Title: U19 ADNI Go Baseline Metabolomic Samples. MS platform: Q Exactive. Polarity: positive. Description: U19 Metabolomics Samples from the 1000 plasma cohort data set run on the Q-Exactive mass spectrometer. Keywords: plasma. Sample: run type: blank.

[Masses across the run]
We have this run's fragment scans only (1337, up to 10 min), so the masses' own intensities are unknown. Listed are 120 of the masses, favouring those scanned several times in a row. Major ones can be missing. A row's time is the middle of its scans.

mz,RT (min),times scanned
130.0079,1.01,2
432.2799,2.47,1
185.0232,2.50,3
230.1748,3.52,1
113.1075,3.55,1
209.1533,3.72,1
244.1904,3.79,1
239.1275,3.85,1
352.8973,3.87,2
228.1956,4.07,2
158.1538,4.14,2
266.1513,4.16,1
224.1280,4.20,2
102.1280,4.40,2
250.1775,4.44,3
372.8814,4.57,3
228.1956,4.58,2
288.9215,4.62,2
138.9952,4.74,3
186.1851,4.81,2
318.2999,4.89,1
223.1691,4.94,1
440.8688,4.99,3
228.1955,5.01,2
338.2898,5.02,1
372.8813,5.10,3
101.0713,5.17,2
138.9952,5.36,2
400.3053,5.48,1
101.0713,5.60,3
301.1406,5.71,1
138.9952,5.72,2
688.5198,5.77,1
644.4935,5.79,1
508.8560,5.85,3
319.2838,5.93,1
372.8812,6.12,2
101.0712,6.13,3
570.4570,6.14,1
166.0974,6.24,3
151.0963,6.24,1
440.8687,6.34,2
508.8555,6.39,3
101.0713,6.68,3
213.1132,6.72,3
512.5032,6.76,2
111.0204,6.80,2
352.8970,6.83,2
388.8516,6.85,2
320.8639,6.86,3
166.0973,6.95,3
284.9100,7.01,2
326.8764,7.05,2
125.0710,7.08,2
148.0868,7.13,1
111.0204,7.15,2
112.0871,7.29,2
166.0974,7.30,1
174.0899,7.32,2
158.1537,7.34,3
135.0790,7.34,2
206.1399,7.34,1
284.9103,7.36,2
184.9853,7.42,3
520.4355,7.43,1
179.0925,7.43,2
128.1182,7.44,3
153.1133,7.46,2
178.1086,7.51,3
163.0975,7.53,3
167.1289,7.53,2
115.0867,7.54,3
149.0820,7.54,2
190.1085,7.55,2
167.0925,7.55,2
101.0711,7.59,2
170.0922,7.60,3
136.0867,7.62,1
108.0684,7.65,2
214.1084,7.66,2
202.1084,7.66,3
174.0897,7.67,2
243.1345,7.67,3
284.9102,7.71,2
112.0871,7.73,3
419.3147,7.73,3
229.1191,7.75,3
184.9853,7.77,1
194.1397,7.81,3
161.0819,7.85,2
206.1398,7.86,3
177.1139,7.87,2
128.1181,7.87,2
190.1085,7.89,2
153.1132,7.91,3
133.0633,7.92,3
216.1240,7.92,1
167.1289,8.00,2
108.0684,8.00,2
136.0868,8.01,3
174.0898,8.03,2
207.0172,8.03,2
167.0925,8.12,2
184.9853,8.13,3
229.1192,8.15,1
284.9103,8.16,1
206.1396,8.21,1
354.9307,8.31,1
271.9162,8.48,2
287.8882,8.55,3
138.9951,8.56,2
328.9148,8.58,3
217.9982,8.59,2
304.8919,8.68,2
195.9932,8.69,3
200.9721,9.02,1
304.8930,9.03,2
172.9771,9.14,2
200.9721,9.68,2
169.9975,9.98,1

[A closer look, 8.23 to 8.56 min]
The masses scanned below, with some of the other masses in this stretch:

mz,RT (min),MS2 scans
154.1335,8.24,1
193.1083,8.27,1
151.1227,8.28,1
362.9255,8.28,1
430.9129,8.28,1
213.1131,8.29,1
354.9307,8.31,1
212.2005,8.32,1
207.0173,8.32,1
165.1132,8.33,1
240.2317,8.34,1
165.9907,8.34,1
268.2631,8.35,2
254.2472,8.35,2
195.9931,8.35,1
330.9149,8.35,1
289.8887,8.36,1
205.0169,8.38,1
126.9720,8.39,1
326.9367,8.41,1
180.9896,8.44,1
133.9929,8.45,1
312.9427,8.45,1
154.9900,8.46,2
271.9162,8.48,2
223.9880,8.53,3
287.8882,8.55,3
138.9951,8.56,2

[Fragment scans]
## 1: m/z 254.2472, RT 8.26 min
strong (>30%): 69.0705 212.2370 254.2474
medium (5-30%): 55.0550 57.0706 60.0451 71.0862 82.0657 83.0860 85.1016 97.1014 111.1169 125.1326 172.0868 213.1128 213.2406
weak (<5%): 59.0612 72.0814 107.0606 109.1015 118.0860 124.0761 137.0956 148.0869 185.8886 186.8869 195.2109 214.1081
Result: Likely formula C16H31NO ([M+H]+, ion C16H32NO+). Confidence 0.79.
Annotated peaks:
- m/z 55.0550 C4H7+
- m/z 57.0706 C4H9+
- m/z 60.0451 C2H6NO+
- m/z 69.0705 C5H9+
- m/z 71.0862 C5H11+
- m/z 72.0814 C4H10N+
- m/z 82.0657 C5H8N+
- m/z 83.0860 C6H11+
- m/z 85.1016 C6H13+
- m/z 97.1014 C7H13+
- m/z 109.1015 C8H13+
- m/z 111.1169 C8H15+
- m/z 125.1326 C9H17+
- m/z 137.0956 C9H13O+
- m/z 195.2109 C14H27+
- m/z 212.2370 C14H30N+
- m/z 254.2474 C16H32NO+ (precursor)

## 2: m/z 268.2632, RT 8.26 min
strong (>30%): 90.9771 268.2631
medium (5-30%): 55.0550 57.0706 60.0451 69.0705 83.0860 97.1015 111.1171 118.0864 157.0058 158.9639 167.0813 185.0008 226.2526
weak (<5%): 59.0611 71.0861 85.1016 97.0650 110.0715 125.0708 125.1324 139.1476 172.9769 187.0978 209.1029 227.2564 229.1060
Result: Composition C17H34NO+; not identified further. A better scan would help confirm this. Some main peaks are unassigned, so the spectrum may be mixed.

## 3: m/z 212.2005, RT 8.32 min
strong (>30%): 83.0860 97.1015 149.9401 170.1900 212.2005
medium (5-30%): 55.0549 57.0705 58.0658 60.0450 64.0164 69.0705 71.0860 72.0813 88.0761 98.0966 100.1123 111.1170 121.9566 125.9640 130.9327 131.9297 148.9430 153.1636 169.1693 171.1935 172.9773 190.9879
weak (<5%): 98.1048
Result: Likely formula C13H25NO ([M+H]+, ion C13H26NO+). Confidence 0.71.
Candidates for C13H25NO [M+H]+, with the chance of each:
- N-[(E)-undec-2-enyl]acetamide, CCCCCCCCC=CCNC(C)=O: 0.17
- not listed: 0.83
Annotated peaks:
- m/z 55.0549 C4H7+
- m/z 57.0705 C4H9+
- m/z 58.0658 C3H8N+
- m/z 60.0450 C2H6NO+
- m/z 69.0705 C5H9+
- m/z 71.0860 C5H11+
- m/z 72.0813 C4H10N+
- m/z 83.0860 C6H11+
- m/z 88.0761 C4H10NO+
- m/z 97.1015 C7H13+
- m/z 98.0966 C6H12N+
- m/z 100.1123 C6H14N+
- m/z 111.1170 C8H15+
- m/z 153.1636 C11H21+
- m/z 170.1900 C11H24N+
- m/z 212.2005 C13H26NO+ (precursor)

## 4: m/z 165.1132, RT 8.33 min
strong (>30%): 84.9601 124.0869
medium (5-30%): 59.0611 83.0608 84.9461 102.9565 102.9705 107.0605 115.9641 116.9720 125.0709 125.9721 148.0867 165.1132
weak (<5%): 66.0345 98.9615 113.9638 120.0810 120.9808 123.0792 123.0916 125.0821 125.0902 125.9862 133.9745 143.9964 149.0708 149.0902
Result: Tentative composition C8H13N4+. Confidence 0.67.
Annotated peaks:
- m/z 59.0611 C2H7N2+
- m/z 83.0608 C4H7N2+
- m/z 107.0605 C6H7N2+
- m/z 124.0869 C6H10N3+
- m/z 148.0867 C8H10N3+
- m/z 165.1132 C8H13N4+ (precursor)

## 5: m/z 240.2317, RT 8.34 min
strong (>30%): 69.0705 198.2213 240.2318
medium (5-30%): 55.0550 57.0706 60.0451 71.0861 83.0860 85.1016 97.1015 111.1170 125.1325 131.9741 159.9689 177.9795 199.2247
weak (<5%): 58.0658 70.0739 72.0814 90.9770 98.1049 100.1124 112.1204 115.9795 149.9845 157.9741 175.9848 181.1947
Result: Composition C15H30NO+; not identified further. Confidence 1.00.
Annotated peaks:
- m/z 55.0550 C4H7+
- m/z 57.0706 C4H9+
- m/z 58.0658 C3H8N+
- m/z 60.0451 C2H6NO+
- m/z 69.0705 C5H9+
- m/z 71.0861 C5H11+
- m/z 72.0814 C4H10N+
- m/z 83.0860 C6H11+
- m/z 85.1016 C6H13+
- m/z 97.1015 C7H13+
- m/z 100.1124 C6H14N+
- m/z 111.1170 C8H15+
- m/z 125.1325 C9H17+
- m/z 181.1947 C13H25+
- m/z 198.2213 C13H28N+
- m/z 240.2318 C15H30NO+ (precursor)

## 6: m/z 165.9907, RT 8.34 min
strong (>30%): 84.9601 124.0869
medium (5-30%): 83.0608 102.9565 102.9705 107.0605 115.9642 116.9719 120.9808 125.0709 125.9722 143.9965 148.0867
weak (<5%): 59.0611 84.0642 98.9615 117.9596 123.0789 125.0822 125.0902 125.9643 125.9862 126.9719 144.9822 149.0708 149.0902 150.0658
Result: Likely inorganic or metal-containing ion. A better scan would help confirm this. Confidence 0.78.

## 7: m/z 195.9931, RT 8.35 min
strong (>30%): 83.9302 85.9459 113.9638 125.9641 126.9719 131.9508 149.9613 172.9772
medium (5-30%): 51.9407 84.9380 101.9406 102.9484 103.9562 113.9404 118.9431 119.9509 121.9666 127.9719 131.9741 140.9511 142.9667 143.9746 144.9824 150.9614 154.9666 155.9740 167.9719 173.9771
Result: Likely inorganic or metal-containing ion. Confidence 0.80.

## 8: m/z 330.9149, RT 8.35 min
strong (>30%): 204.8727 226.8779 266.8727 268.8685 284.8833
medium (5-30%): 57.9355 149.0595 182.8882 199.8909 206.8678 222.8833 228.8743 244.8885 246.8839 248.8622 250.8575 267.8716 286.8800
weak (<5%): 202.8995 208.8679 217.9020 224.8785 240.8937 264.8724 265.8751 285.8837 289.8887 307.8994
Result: Likely inorganic or metal-containing ion. Confidence 0.80.

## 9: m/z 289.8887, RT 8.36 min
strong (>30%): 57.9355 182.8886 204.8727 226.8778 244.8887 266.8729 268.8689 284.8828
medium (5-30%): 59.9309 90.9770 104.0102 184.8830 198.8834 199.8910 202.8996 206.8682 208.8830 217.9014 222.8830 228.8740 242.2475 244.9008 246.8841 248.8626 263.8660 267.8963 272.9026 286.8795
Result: Likely inorganic or metal-containing ion. Confidence 0.80.

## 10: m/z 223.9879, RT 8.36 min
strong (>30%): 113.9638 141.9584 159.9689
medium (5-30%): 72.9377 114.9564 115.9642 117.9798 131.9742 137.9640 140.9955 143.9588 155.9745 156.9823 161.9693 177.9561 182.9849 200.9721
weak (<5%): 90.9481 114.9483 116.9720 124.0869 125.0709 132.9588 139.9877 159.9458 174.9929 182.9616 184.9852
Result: Likely inorganic or metal-containing ion. Confidence 0.80.

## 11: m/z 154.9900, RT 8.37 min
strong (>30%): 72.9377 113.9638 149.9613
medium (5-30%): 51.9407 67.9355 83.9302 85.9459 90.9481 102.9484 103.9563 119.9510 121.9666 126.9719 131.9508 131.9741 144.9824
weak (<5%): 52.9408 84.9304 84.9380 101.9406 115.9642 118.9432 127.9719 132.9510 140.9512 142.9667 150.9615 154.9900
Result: Likely inorganic or metal-containing ion. Confidence 0.80.

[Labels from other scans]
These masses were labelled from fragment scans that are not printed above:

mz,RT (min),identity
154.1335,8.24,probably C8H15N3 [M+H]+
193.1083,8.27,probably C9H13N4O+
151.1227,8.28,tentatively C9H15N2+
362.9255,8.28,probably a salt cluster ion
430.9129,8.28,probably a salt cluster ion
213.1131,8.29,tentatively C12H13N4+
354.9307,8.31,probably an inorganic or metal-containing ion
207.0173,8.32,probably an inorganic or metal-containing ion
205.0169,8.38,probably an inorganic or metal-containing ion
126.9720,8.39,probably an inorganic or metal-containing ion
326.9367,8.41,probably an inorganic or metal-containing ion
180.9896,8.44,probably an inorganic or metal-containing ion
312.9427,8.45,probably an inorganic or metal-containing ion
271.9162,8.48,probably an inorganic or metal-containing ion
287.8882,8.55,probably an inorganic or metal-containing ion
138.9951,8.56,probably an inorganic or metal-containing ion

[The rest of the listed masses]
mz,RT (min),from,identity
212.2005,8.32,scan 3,probably C13H25NO [M+H]+
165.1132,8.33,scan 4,tentatively C8H13N4+
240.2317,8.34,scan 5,C15H30NO+
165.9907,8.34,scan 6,probably an inorganic or metal-containing ion
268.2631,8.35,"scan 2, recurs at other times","probably C17H34NO+ (the spectrum may be mixed) (perhaps background, or a peak's tail)"
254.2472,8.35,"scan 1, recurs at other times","probably C16H31NO [M+H]+ (perhaps background, or a peak's tail)"
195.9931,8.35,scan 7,probably an inorganic or metal-containing ion
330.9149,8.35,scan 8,probably an inorganic or metal-containing ion
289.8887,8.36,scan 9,probably an inorganic or metal-containing ion
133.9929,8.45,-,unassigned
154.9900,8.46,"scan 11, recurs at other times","probably an inorganic or metal-containing ion (perhaps background, or a peak's tail)"
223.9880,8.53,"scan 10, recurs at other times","probably an inorganic or metal-containing ion (perhaps background, or a peak's tail)"